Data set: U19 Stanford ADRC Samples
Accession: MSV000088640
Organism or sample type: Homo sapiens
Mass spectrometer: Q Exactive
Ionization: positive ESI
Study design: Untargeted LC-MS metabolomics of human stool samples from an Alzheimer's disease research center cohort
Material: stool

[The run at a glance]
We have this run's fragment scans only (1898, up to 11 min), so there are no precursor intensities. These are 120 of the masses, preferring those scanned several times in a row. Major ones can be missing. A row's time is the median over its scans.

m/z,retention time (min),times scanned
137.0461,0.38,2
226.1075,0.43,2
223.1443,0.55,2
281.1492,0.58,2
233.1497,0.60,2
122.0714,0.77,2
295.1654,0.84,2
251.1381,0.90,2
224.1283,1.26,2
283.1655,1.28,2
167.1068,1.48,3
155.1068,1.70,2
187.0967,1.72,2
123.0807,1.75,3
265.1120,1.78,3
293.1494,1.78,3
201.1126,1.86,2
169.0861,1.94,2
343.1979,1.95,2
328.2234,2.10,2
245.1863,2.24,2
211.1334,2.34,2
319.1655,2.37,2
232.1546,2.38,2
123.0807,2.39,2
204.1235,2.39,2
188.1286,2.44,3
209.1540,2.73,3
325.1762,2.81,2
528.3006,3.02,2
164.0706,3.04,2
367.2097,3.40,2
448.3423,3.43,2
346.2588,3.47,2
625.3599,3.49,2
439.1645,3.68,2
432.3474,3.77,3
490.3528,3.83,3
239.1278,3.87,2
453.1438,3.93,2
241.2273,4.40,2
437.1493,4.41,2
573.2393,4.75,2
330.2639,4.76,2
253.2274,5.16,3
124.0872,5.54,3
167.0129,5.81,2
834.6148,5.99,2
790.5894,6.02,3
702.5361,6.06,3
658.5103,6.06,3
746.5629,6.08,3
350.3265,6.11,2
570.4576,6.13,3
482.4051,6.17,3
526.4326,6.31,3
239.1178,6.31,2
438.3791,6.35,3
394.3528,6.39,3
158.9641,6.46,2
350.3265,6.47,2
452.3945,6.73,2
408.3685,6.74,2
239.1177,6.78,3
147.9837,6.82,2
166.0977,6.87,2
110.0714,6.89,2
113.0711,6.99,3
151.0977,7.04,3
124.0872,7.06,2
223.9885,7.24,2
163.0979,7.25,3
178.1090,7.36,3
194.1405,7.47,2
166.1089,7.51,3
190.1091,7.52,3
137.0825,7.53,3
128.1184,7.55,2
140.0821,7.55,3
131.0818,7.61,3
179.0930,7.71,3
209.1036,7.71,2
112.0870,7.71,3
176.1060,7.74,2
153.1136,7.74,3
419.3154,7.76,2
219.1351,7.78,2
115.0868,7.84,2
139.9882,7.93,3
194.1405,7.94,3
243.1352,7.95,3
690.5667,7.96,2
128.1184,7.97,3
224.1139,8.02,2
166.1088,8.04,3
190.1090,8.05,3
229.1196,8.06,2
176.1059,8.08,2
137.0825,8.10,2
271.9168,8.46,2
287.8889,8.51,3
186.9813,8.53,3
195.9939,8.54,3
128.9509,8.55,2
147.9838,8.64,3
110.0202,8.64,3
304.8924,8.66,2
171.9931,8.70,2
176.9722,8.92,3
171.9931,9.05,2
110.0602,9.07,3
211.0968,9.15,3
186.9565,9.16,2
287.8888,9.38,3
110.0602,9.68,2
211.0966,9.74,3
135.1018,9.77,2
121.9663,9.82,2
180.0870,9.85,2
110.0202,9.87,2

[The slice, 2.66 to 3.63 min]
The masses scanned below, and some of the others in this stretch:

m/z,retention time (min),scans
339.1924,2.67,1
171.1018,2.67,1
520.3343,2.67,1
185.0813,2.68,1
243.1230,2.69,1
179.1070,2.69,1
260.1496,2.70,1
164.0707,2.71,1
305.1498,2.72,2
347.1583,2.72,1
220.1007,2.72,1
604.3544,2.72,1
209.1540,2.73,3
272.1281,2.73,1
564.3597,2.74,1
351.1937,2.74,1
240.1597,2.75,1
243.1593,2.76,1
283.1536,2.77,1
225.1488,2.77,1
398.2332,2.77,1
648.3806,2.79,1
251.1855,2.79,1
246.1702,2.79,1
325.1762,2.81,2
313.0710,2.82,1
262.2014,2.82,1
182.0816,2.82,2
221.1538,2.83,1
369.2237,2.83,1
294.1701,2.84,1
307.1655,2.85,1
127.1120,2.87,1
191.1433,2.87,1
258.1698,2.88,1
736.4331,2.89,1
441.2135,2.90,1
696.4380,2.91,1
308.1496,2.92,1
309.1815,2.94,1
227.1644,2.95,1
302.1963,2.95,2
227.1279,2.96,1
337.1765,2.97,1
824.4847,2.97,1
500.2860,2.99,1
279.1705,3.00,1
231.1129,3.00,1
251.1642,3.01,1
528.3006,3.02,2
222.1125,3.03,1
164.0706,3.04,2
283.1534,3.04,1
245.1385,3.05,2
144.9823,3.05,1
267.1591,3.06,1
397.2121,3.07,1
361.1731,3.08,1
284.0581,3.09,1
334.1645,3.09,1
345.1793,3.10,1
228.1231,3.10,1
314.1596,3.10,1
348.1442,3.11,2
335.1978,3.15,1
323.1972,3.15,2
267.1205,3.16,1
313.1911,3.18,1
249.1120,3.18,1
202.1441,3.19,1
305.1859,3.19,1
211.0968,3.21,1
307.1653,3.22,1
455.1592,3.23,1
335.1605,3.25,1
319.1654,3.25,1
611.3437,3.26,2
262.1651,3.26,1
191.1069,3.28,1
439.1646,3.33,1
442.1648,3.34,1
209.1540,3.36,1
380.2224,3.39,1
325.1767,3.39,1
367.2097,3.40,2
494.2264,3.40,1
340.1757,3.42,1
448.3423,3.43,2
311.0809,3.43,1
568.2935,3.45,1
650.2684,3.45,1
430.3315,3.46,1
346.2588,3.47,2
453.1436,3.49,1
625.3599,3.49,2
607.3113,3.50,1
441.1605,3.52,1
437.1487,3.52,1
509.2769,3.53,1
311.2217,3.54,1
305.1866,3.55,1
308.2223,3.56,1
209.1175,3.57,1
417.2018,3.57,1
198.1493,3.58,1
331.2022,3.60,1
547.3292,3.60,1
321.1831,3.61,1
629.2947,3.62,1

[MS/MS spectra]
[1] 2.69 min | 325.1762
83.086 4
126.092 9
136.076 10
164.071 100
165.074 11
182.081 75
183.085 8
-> Ion C16H25N2O5+, likely [M+H]+ of C16H24N2O5; structure open. This scan alone may not settle the call.
Peak formulas, by exact mass:
- 126.092 C7H12NO+ loss of C9H13NO4
- 136.076 C8H10NO+ loss of C8H15NO4
- 164.071 C9H10NO2+ loss of C7H15NO3
- 182.081 C9H12NO3+ loss of C7H13NO2

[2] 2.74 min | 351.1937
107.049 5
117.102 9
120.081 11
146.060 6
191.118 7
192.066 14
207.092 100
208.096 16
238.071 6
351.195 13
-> Ion C19H23N6O+, likely [M+H]+ of C19H22N6O; structure open.
Peak formulas, by exact mass:
- 107.049 C7H7O+
- 117.102 C5H13N2O+
- 120.081 C8H10N+
- 146.060 C9H8NO+
- 191.118 C11H15N2O+ loss of C8H8N4
- 207.092 C14H11N2+ loss of C5H12N4O
- 351.195 C19H23N6O+ (precursor)
Structure candidates for C19H22N6O [M+H]+, most likely first:
- CC(C)C(NCc1ccc(-c2ccccc2-c2nn[nH]n2)cc1)C(N)=O (in silico) 17%
- other 83%

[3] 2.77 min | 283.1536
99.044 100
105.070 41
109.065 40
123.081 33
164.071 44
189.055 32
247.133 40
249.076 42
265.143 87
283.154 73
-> Neutral losses: H2O to 265.143, 2 H2O to 247.133. Low-mass fragments fit 123.081 C8H11O+, 109.065 C7H9O+, 105.070 C8H9+, 99.044 C5H7O2+.

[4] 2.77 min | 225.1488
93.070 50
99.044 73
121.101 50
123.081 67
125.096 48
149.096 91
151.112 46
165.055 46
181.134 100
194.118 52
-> Ion C13H21O3+, likely [M+H]+ of C13H20O3; structure open.
Peak formulas, by exact mass:
- 93.070 C7H9+ loss of C6H12O3
- 99.044 C5H7O2+ loss of C8H14O
- 121.101 C9H13+ loss of C4H8O3
- 123.081 C8H11O+ loss of C5H10O2
- 125.096 C8H13O+ loss of C5H8O2
- 149.096 C10H13O+ loss of C3H8O2
- 151.112 C10H15O+ loss of C3H6O2

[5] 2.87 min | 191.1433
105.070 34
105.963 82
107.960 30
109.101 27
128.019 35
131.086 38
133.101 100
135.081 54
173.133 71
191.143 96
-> The ion is C13H19O+.
Peak formulas, by exact mass:
- 105.070 C8H9+ loss of C5H10O
- 109.101 C8H13+ loss of C5H6O
- 131.086 C10H11+ loss of C3H8O
- 133.101 C10H13+ loss of C3H6O
- 135.081 C9H11O+ loss of C4H8
- 173.133 C13H17+ loss of H2O
- 191.143 C13H19O+ (precursor)

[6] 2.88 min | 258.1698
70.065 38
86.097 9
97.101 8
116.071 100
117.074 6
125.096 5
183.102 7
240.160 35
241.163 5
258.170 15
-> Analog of 3-hydroxylauroyl proline (CCCCCCCCCC(O)CC(=O)N1CCCC1C(=O)O); mass difference -56.0626, -C4H8. That gives C13H23NO4 ([M+H]+). Suggests C4H8 fewer (shorter chain). The formula is firmer than the structure.
Peak formulas, by exact mass:
- 70.065 C4H8N+ loss of C9H16O4
- 97.101 C7H13+ loss of C6H11NO4
- 116.071 C5H10NO2+ loss of C8H14O2
- 125.096 C8H13O+ loss of C5H11NO3
- 240.160 C13H22NO3+ loss of H2O
- 258.170 C13H24NO4+ (precursor)

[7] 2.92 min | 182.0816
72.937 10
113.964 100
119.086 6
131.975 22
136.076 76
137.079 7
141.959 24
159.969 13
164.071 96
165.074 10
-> Ion C9H12NO3+, likely [M+H]+ of C9H11NO3; structure open.
Peak formulas, by exact mass:
- 136.076 C8H10NO+ loss of CH2O2
- 164.071 C9H10NO2+ loss of H2O

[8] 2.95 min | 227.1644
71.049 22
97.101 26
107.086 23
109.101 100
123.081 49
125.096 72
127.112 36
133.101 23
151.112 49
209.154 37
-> Ion C13H23O3+, likely [M+H]+ of C13H22O3; structure open.
Peak formulas, by exact mass:
- 71.049 C4H7O+ loss of C9H16O2
- 97.101 C7H13+ loss of C6H10O3
- 107.086 C8H11+ loss of C5H12O3
- 109.101 C8H13+ loss of C5H10O3
- 123.081 C8H11O+ loss of C5H12O2
- 125.096 C8H13O+ loss of C5H10O2
- 127.112 C8H15O+ loss of C5H8O2
- 133.101 C10H13+
- 151.112 C10H15O+ loss of C3H8O2
- 209.154 C13H21O2+ loss of H2O

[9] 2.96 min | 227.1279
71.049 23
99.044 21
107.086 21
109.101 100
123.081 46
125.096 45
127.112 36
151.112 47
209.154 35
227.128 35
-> The ion is C12H19O4+.
Peak formulas, by exact mass:
- 71.049 C4H7O+ loss of C8H12O3
- 99.044 C5H7O2+ loss of C7H12O2
- 107.086 C8H11+ loss of C4H8O4
- 109.101 C8H13+ loss of C4H6O4
- 123.081 C8H11O+ loss of C4H8O3
- 125.096 C8H13O+ loss of C4H6O3
- 127.112 C8H15O+ loss of C4H4O3
- 151.112 C10H15O+ loss of C2H4O3
- 227.128 C12H19O4+ (precursor)

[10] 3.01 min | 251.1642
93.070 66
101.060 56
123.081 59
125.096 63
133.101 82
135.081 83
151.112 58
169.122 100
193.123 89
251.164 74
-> Ion C15H23O3+, likely [M+H]+ of C15H22O3; structure open.
Peak formulas, by exact mass:
- 93.070 C7H9+ loss of C8H14O3
- 101.060 C5H9O2+ loss of C10H14O
- 123.081 C8H11O+ loss of C7H12O2
- 125.096 C8H13O+ loss of C7H10O2
- 133.101 C10H13+ loss of C5H10O3
- 135.081 C9H11O+ loss of C6H12O2
- 151.112 C10H15O+ loss of C5H8O2
- 169.122 C10H17O2+ loss of C5H6O
- 193.123 C12H17O2+ loss of C3H6O
- 251.164 C15H23O3+ (precursor)
Structure candidates for C15H22O3 [M+H]+, most likely first:
- 2-cis,4-trans-xanthoxin, CC(C=CC12OC1(C)CC(O)CC2(C)C)=CC=O 16%
- CC(C=CC12OC(CC1(C)C)CC2(C)O)=CC=O 6%
- pentadeca-3,12-diene-2,8,14-trione, CC(=O)C=CCCCC(=O)CCCC=CC(C)=O 4%
- Nardosinone, CC1CCC=C2C(=O)CC3OOC(C)(C)C3C21C 4%
- other 70%

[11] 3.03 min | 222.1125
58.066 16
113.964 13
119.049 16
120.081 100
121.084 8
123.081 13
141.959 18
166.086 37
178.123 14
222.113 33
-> Level 3: C12H15NO3 | [M+H]+ | CCC(=O)NC(Cc1ccccc1)C(=O)O or isomer.
Peak formulas, by exact mass:
- 119.049 C8H7O+ loss of C4H9NO2
- 120.081 C8H10N+ loss of C4H6O3
- 166.086 C9H12NO2+ loss of C3H4O
- 178.123 C11H16NO+ loss of CO2
- 222.113 C12H16NO3+ (precursor)

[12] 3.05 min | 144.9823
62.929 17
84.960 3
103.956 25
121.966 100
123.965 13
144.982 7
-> Reads as inorganic or metal-containing ion.

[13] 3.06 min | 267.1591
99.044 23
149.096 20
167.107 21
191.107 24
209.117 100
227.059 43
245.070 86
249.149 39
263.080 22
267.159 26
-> The ion is C15H23O4+.
Peak formulas, by exact mass:
- 99.044 C5H7O2+ loss of C10H16O2
- 149.096 C10H13O+ loss of C5H10O3
- 167.107 C10H15O2+ loss of C5H8O2
- 191.107 C12H15O2+ loss of C3H8O2
- 209.117 C12H17O3+ loss of C3H6O
- 249.149 C15H21O3+ loss of H2O
- 267.159 C15H23O4+ (precursor)

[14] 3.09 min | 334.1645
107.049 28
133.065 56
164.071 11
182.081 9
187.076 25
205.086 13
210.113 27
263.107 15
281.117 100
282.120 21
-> The ion is C18H24NO5+.
Peak formulas, by exact mass:
- 107.049 C7H7O+
- 133.065 C9H9O+
- 164.071 C9H10NO2+ loss of C9H14O3
- 182.081 C9H12NO3+ loss of C9H12O2
- 187.076 C12H11O2+ loss of C6H13NO3
- 205.086 C12H13O3+ loss of C6H11NO2
- 210.113 C11H16NO3+ loss of C7H8O2
- 263.107 C18H15O2+
- 281.117 C18H17O3+ loss of 2 H2O + NH3

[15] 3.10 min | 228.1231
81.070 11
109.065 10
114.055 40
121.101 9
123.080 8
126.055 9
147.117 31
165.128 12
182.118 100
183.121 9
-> Ion C11H18NO4+, likely [M+H]+ of C11H17NO4; structure open. Likely class: Carboxylic acids and derivatives.
Peak formulas, by exact mass:
- 81.070 C6H9+ loss of C5H9NO4
- 109.065 C7H9O+ loss of C4H9NO3
- 114.055 C5H8NO2+ loss of C6H10O2
- 121.101 C9H13+ loss of C2H5NO4
- 123.080 C8H11O+ loss of C3H7NO3
- 126.055 C6H8NO2+ loss of C5H10O2
- 182.118 C10H16NO2+ loss of CH2O2
Structure candidates for C11H17NO4 [M+H]+, most likely first:
- CCC(C)C(C(=O)O)N1C(=O)CC(C)C1=O 20%
- other 80%

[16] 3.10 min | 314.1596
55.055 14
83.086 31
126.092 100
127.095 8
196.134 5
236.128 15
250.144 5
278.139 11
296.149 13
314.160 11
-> The ion is C15H24NO6+. Likely class: Carboxylic acids and derivatives.
Peak formulas, by exact mass:
- 55.055 C4H7+
- 83.086 C6H11+
- 126.092 C7H12NO+ loss of C8H12O5
- 196.134 C11H18NO2+ loss of C4H6O4
- 236.128 C13H18NO3+ loss of C2H6O3
- 250.144 C14H20NO3+ loss of CH2O2 + H2O
- 278.139 C15H20NO4+ loss of 2 H2O
- 296.149 C15H22NO5+ loss of H2O
- 314.160 C15H24NO6+ (precursor)

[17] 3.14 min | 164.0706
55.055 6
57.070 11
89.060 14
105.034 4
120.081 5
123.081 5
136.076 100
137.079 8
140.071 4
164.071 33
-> The ion is C9H10NO2+.
Peak formulas, by exact mass:
- 55.055 C4H7+ loss of C5H3NO2
- 105.034 C7H5O+ loss of C2H5NO
- 120.081 C8H10N+ loss of CO2
- 136.076 C8H10NO+ loss of CO
- 164.071 C9H10NO2+ (precursor)

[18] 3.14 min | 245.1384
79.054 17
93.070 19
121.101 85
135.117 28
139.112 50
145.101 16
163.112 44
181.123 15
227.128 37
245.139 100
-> Ion C12H21O5+, likely [M+H]+ of C12H20O5; structure open.
Peak formulas, by exact mass:
- 79.054 C6H7+ loss of C6H14O5
- 93.070 C7H9+ loss of C5H12O5
- 121.101 C9H13+ loss of C3H8O5
- 135.117 C10H15+ loss of C2H6O5
- 139.112 C9H15O+ loss of C3H6O4
- 145.101 C11H13+
- 163.112 C11H15O+
- 181.123 C11H17O2+ loss of CH2O2 + H2O
- 227.128 C12H19O4+ loss of H2O
- 245.139 C12H21O5+ (precursor)
Structure candidates for C12H20O5 [M+H]+, most likely first:
- Pandangolide 1a, CC1CCCCCC(O)C(=O)C(O)CC(=O)O1 9%
- 6-[5-(carboxymethyl)oxolan-2-yl]hexanoic acid, O=C(O)CCCCCC1CCC(CC(=O)O)O1 5%
- O=C(O)CCCCCCCC1OC(=O)CC1O 3%
- other 83%

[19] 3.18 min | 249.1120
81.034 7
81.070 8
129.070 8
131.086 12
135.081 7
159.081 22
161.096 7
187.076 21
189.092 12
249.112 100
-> The ion is C14H17O4+.
Peak formulas, by exact mass:
- 81.034 C5H5O+ loss of C9H12O3
- 81.070 C6H9+ loss of C8H8O4
- 129.070 C10H9+ loss of C4H8O4
- 131.086 C10H11+ loss of C4H6O4
- 135.081 C9H11O+ loss of C5H6O3
- 159.081 C11H11O+ loss of C3H6O3
- 161.096 C11H13O+ loss of C3H4O3
- 187.076 C12H11O2+ loss of C2H6O2
- 189.092 C12H13O2+ loss of C2H4O2
- 249.112 C14H17O4+ (precursor)

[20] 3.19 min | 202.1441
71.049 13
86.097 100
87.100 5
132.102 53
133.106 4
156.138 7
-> Ion C10H20NO3+, likely [M+H]+ of C10H19NO3; structure open. Likely class: Carboxylic acids and derivatives.
Peak formulas, by exact mass:
- 71.049 C4H7O+ loss of C6H13NO2
- 86.097 C5H12N+ loss of C5H8O3
- 132.102 C6H14NO2+ loss of C4H6O
- 156.138 C9H18NO+ loss of CH2O2

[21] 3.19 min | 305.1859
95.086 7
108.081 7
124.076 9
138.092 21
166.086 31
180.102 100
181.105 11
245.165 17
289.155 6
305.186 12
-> The ion is C17H25N2O3+.
Peak formulas, by exact mass:
- 95.086 C7H11+
- 108.081 C7H10N+ loss of C10H15NO3
- 124.076 C7H10NO+ loss of C10H15NO2
- 138.092 C8H12NO+ loss of C9H13NO2
- 166.086 C9H12NO2+ loss of C8H13NO
- 180.102 C10H14NO2+ loss of C7H11NO
- 245.165 C15H21N2O+ loss of C2H4O2
- 289.155 C16H21N2O3+ loss of CH4
- 305.186 C17H25N2O3+ (precursor)

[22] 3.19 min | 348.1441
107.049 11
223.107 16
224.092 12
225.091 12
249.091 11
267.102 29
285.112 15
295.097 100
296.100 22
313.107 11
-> Ion C18H22NO6+, likely [M+NH4]+ of C18H18O6; structure open.
Peak formulas, by exact mass:
- 107.049 C7H7O+
- 224.092 C11H14NO4+ loss of C7H8O2
- 225.091 C15H13O2+ loss of C3H9NO4
- 249.091 C17H13O2+
- 267.102 C17H15O3+
- 285.112 C17H17O4+ loss of CH5NO2
- 295.097 C18H15O4+ loss of 2 H2O + NH3
- 313.107 C18H17O5+ loss of H2O + NH3
Structure candidates for C18H18O6 [M+NH4]+, most likely first:
- O=C(O)CCc1ccc(O)c(-c2cc(CCC(=O)O)ccc2O)c1 20%
- 2,2-bis(3-hydroxyphenyl)hexanedioic acid, O=C(O)CCCC(C(=O)O)(c1cccc(O)c1)c1cccc(O)c1 5%
- other 75%

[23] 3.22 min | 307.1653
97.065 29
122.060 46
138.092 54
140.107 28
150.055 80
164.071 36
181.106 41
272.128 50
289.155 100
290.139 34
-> The ion is C16H23N2O4+.
Peak formulas, by exact mass:
- 97.065 C6H9O+
- 122.060 C7H8NO+ loss of C9H15NO3
- 138.092 C8H12NO+ loss of C8H11NO3
- 140.107 C8H14NO+ loss of C8H9NO3
- 150.055 C8H8NO2+ loss of C8H15NO2
- 164.071 C9H10NO2+ loss of C7H13NO2
- 272.128 C16H18NO3+ loss of H2O + NH3
- 289.155 C16H21N2O3+ loss of H2O
- 290.139 C16H20NO4+ loss of NH3

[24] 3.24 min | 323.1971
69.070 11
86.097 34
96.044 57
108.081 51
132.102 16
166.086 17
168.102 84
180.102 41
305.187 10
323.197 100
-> Best ion formula, uncertain: C17H27N2O4+.
Peak formulas, by exact mass:
- 69.070 C5H9+
- 86.097 C5H12N+
- 96.044 C5H6NO+
- 108.081 C7H10N+
- 132.102 C6H14NO2+ loss of C11H13NO2
- 166.086 C9H12NO2+ loss of C8H15NO2
- 168.102 C9H14NO2+ loss of C8H13NO2
- 180.102 C10H14NO2+ loss of C7H13NO2
- 305.187 C17H25N2O3+ loss of H2O
- 323.197 C17H27N2O4+ (precursor)

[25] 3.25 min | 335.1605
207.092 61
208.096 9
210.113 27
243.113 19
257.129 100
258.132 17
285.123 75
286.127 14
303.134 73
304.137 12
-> Ion C17H23N2O5+, likely [M+H]+ of C17H22N2O5; structure open.
Peak formulas, by exact mass:
- 207.092 C14H11N2+
- 210.113 C11H16NO3+ loss of C6H7NO2
- 243.113 C14H15N2O2+ loss of C3H8O3
- 257.129 C15H17N2O2+ loss of C2H6O3
- 285.123 C16H17N2O3+
- 303.134 C16H19N2O4+ loss of CH4O

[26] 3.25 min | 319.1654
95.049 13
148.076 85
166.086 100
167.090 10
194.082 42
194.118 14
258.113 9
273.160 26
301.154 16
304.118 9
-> Ion C17H23N2O4+, likely [M+H]+ of C17H22N2O4; structure open.
Peak formulas, by exact mass:
- 95.049 C6H7O+
- 148.076 C9H10NO+ loss of C8H13NO3
- 166.086 C9H12NO2+ loss of C8H11NO2
- 194.082 C10H12NO3+ loss of C7H11NO
- 194.118 C11H16NO2+ loss of C6H7NO2
- 258.113 C15H16NO3+ loss of C2H7NO
- 273.160 C16H21N2O2+ loss of CH2O2
- 301.154 C17H21N2O3+ loss of H2O

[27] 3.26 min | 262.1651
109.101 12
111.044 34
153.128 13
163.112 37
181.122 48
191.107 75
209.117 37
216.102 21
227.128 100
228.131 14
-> Ion C12H24NO5+, likely [M+NH4]+ of C12H20O5; structure open.
Peak formulas, by exact mass:
- 109.101 C8H13+ loss of C4H11NO5
- 111.044 C6H7O2+
- 153.128 C10H17O+ loss of C2H7NO4
- 163.112 C11H15O+
- 181.122 C11H17O2+
- 191.107 C12H15O2+
- 209.117 C12H17O3+ loss of 2 H2O + NH3
- 227.128 C12H19O4+ loss of H2O + NH3

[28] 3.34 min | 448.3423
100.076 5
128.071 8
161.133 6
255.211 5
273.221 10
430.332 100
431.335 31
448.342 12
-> The ion is C27H46NO4+. Likely class: Steroids and steroid derivatives.
Peak formulas, by exact mass:
- 100.076 C5H10NO+
- 128.071 C6H10NO2+
- 161.133 C12H17+
- 255.211 C19H27+ loss of C8H19NO4
- 273.221 C19H29O+ loss of C8H17NO3
- 430.332 C27H44NO3+ loss of H2O
- 448.342 C27H46NO4+ (precursor)

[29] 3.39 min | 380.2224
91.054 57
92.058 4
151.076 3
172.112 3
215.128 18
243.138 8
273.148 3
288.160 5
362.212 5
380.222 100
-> The ion is C24H30NO3+. Likely class: Piperidines.
Peak formulas, by exact mass:
- 91.054 C7H7+
- 151.076 C9H11O2+
- 172.112 C12H14N+
- 243.138 C16H19O2+ loss of C8H11NO
- 273.148 C17H21O3+ loss of C7H9N
- 288.160 C17H22NO3+ loss of C7H8
- 362.212 C24H28NO2+ loss of H2O
- 380.222 C24H30NO3+ (precursor)

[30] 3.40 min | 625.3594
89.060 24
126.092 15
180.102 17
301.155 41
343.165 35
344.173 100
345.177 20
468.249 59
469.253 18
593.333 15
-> Ion C34H49N4O7+, likely [M+H]+ of C34H48N4O7; structure open. Likely class: Tetrapyrroles and derivatives.
Peak formulas, by exact mass:
- 126.092 C7H12NO+
- 180.102 C10H14NO2+
- 301.155 C17H21N2O3+
- 343.165 C19H23N2O4+
- 344.173 C19H24N2O4+•
- 468.249 C26H34N3O5+ loss of C8H15NO2
- 593.333 C33H45N4O6+ loss of CH4O

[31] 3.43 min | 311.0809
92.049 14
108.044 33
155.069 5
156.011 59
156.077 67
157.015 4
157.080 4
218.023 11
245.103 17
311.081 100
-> Neutral formula C12H14N4O4S ([M+H]+); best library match Sulfadimethoxine, SMILES COc1cc(NS(=O)(=O)c2ccc(N)cc2)nc(OC)n1. Ambiguous: Sulfadoxine (COc1ncnc(NS(=O)(=O)c2ccc(N)cc2)c1OC) fits too. Compound class: Benzene and substituted derivatives.
Peak formulas, by exact mass:
- 92.049 C6H6N+
- 108.044 C6H6NO+
- 156.011 C6H6NO2S+ loss of C6H9N3O2
- 156.077 C6H10N3O2+ loss of C6H5NO2S
- 218.023 C6H8N3O4S+ loss of C6H7N
- 245.103 C12H13N4O2+ loss of H2O2S
- 311.081 C12H15N4O4S+ (precursor)

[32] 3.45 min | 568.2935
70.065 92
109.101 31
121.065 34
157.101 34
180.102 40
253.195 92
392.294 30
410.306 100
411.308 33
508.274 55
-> Ion C29H46NO8S+, likely [M+H]+ of C29H45NO8S; structure open.
Peak formulas, by exact mass:
- 70.065 C4H8N+
- 109.101 C8H13+
- 121.065 C8H9O+
- 157.101 C12H13+
- 180.102 C10H14NO2+
- 253.195 C19H25+
- 392.294 C27H38NO+
- 410.306 C27H40NO2+ loss of C2H6O6S
- 508.274 C27H42NO6S+ loss of C2H4O2

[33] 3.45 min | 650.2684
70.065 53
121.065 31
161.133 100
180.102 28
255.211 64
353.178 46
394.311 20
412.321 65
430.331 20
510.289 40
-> Low-mass fragments fit 161.133 C12H17+, 121.065 C8H9O+, 70.065 C4H8N+.

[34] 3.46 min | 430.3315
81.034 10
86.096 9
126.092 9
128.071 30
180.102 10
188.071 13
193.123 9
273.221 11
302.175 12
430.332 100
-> Best ion formula, uncertain: C27H44NO3+.
Peak formulas, by exact mass:
- 81.034 C5H5O+
- 86.096 C5H12N+
- 126.092 C7H12NO+
- 128.071 C6H10NO2+
- 180.102 C10H14NO2+
- 188.071 C11H10NO2+
- 193.123 C12H17O2+
- 273.221 C19H29O+ loss of C8H15NO2
- 302.175 C18H24NO3+ loss of C9H20
- 430.332 C27H44NO3+ (precursor)

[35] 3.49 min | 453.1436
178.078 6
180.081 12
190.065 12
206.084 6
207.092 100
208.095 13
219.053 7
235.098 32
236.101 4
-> The ion is C22H22ClN6O3+.
Peak formulas, by exact mass:
- 180.081 C13H10N+
- 190.065 C14H8N+
- 207.092 C14H11N2+
- 219.053 C8H12ClN2O3+
- 235.098 C14H11N4+

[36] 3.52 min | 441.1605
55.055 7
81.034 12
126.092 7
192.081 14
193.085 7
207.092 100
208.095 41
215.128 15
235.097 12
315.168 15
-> Best ion formula, uncertain: C22H25N4O4S+.
Peak formulas, by exact mass:
- 55.055 C4H7+
- 81.034 C5H5O+
- 126.092 C7H12NO+
- 215.128 C11H19O4+
- 235.097 C13H15O4+

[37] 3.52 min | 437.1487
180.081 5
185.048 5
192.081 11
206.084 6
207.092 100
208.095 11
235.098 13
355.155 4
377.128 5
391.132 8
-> C22H21ClN6O2, seen as [M+H]+. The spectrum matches Losartan carboxylic acid, n1[nH]nnc1-c1ccccc1-c1ccc(Cn2c(CCCC)nc(Cl)c2C(=O)O)cc1 (MSI level 2). No standard was run, so an isomer is possible.
Peak formulas, by exact mass:
- 180.081 C13H10N+
- 185.048 C8H10ClN2O+
- 192.081 C14H10N+
- 207.092 C14H11N2+
- 235.098 C14H11N4+
- 355.155 C22H19N4O+ loss of H3ClN2O
- 377.128 C20H18ClN6+ loss of C2H4O2

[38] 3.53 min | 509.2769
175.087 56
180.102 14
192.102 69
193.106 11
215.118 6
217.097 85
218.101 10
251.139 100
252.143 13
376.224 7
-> Best ion formula, uncertain: C28H37N4O5+.
Peak formulas, by exact mass:
- 175.087 C10H11N2O+
- 180.102 C10H14NO2+
- 192.102 C11H14NO2+
- 215.118 C13H15N2O+
- 217.097 C12H13N2O2+
- 251.139 C13H19N2O3+
- 376.224 C20H30N3O4+ loss of C8H7NO

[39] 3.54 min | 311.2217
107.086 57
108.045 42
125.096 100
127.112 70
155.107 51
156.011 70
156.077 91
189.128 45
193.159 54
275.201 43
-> The ion is C18H31O4+.
Peak formulas, by exact mass:
- 107.086 C8H11+
- 125.096 C8H13O+ loss of C10H18O3
- 127.112 C8H15O+ loss of C10H16O3
- 155.107 C9H15O2+ loss of C9H16O2
- 193.159 C13H21O+ loss of C5H10O3
- 275.201 C18H27O2+ loss of 2 H2O

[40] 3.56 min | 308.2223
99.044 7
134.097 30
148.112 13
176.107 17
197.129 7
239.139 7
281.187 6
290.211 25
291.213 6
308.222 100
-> The ion is C18H30NO3+.
Peak formulas, by exact mass:
- 99.044 C5H7O2+
- 176.107 C11H14NO+ loss of C7H16O2
- 290.211 C18H28NO2+ loss of H2O
- 308.222 C18H30NO3+ (precursor)

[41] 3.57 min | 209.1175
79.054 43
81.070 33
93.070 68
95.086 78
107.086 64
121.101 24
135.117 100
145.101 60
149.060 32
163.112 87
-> The ion is C12H17O3+.
Peak formulas, by exact mass:
- 79.054 C6H7+ loss of C6H10O3
- 81.070 C6H9+ loss of C6H8O3
- 93.070 C7H9+ loss of C5H8O3
- 95.086 C7H11+ loss of C5H6O3
- 107.086 C8H11+ loss of C4H6O3
- 121.101 C9H13+ loss of C3H4O3
- 135.117 C10H15+ loss of C2H2O3
- 145.101 C11H13+ loss of CH2O2 + H2O
- 149.060 C9H9O2+ loss of C3H8O
- 163.112 C11H15O+ loss of CH2O2

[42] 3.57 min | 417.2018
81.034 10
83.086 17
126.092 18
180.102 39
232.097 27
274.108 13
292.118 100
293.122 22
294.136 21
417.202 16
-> Candidate ion formulas, none certain: C22H29N2O6+ 0.61. Top candidate: [M+H]+ of C22H28N2O6. Assuming C22H29N2O6+: assigned product ions: 292.118 C15H18NO5+, 274.108 C15H16NO4+, 232.097 C13H14NO3+, 180.102 C10H14NO2+, 126.092 C7H12NO+, 83.086 C6H11+, 81.034 C5H5O+.

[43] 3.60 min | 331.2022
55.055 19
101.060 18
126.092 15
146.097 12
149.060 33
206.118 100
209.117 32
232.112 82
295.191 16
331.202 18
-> Low-mass fragments fit 146.097 C10H12N+, 126.092 C7H12NO+, 101.060 C5H9O2+, 55.055 C4H7+. Candidate ion formulas, none certain: C19H27N2O3+ 0.35.

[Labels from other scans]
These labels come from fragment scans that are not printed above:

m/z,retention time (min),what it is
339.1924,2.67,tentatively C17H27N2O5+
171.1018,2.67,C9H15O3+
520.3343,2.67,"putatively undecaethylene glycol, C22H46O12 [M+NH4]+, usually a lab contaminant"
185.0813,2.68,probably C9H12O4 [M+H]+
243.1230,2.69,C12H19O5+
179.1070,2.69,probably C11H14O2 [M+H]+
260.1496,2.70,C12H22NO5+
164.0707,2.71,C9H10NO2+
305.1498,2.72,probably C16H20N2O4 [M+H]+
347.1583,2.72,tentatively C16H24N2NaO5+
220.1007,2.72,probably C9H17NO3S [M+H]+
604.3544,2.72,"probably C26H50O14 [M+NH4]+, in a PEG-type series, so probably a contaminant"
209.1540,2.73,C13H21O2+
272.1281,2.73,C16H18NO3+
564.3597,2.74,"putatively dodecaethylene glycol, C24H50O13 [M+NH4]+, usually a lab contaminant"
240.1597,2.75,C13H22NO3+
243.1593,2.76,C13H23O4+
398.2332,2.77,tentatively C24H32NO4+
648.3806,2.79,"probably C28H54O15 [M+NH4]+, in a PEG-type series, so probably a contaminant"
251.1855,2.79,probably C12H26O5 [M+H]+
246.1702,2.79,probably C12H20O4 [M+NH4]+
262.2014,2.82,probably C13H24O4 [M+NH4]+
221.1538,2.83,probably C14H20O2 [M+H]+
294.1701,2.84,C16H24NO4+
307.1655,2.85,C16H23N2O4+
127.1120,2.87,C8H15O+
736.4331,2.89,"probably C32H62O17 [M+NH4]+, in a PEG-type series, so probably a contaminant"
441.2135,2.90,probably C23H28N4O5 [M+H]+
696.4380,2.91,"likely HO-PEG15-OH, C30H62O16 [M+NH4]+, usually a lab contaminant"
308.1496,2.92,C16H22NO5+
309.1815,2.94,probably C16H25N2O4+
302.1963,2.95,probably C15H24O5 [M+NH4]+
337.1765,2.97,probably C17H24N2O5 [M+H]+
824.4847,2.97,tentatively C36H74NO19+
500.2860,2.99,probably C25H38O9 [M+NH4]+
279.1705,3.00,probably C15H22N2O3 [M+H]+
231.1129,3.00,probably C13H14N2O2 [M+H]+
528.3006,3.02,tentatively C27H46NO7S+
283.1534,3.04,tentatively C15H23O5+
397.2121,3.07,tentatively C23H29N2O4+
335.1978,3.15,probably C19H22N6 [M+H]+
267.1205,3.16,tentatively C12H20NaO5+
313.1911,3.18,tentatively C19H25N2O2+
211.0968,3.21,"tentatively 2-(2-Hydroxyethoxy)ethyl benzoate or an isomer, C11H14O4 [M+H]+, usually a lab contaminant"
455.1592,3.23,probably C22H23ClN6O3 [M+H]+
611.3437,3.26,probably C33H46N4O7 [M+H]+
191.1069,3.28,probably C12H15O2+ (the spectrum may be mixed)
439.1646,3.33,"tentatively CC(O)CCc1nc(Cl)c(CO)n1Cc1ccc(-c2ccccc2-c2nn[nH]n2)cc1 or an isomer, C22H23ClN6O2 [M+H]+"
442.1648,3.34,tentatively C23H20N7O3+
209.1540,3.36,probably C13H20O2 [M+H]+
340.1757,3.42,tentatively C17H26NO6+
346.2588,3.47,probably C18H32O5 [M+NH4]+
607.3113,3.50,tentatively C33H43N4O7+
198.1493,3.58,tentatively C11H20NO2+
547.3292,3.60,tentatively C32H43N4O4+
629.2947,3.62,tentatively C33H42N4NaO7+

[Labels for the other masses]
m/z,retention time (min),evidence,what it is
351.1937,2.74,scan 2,probably C19H22N6O [M+H]+
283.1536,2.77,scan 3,unlabelled
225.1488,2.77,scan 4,probably C13H20O3 [M+H]+
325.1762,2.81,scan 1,probably C16H24N2O5 [M+H]+
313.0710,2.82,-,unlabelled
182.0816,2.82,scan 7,probably C9H11NO3 [M+H]+
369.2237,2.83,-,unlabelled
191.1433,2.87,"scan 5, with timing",probably [M+H-2H2O]+ of the molecule that gives 227.1644 (C13H22O3)
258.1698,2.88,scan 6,probably C13H23NO4 [M+H]+
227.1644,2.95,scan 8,probably C13H22O3 [M+H]+
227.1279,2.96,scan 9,C12H19O4+
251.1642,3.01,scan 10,probably C15H22O3 [M+H]+
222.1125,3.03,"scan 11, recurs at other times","tentatively CCC(=O)NC(Cc1ccccc1)C(=O)O or an isomer, C12H15NO3 [M+H]+ (perhaps background, or a peak's tail)"
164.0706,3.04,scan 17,C9H10NO2+
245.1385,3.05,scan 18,probably C12H20O5 [M+H]+
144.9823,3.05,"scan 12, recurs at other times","probably an inorganic or metal-containing ion (perhaps background, or a peak's tail)"
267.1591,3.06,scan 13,C15H23O4+
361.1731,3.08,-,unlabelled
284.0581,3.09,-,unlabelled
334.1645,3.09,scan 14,C18H24NO5+
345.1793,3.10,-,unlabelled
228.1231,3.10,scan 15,probably C11H17NO4 [M+H]+
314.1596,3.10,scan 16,C15H24NO6+
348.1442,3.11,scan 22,probably C18H18O6 [M+NH4]+
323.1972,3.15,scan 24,tentatively C17H27N2O4+
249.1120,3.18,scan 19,C14H17O4+
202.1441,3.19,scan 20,probably C10H19NO3 [M+H]+
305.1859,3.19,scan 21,C17H25N2O3+
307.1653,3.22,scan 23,C16H23N2O4+
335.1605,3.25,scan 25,probably C17H22N2O5 [M+H]+
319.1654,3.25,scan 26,probably C17H22N2O4 [M+H]+
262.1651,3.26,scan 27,probably C12H20O5 [M+NH4]+
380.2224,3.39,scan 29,C24H30NO3+
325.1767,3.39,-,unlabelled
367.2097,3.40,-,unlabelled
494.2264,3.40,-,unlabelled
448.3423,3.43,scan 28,C27H46NO4+
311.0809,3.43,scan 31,"putatively Sulfadimethoxine or an isomer, C12H14N4O4S [M+H]+, often an added standard"
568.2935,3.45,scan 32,probably C29H45NO8S [M+H]+
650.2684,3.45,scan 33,unlabelled
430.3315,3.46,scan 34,tentatively C27H44NO3+
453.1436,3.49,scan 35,C22H22ClN6O3+
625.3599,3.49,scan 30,probably C34H48N4O7 [M+H]+
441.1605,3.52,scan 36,tentatively C22H25N4O4S+
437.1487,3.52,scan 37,"putatively Losartan carboxylic acid, C22H21ClN6O2 [M+H]+"
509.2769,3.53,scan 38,tentatively C28H37N4O5+
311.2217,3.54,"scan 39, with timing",probably [M+H-H2O]+ of the molecule that gives 346.2588 (C18H32O5)
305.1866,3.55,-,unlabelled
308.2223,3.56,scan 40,C18H30NO3+
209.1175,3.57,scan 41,C12H17O3+
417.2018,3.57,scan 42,unlabelled
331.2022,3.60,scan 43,unlabelled
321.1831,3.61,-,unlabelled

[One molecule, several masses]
- At 2.95 min, 2 masses probably come from one molecule, C13H22O3: 227.1644 [M+H]+ and 191.1433 [M+H-2H2O]+.
- At 3.47 min, 2 masses probably come from one molecule, C18H32O5: 346.2588 [M+NH4]+ and 311.2217 [M+H-H2O]+.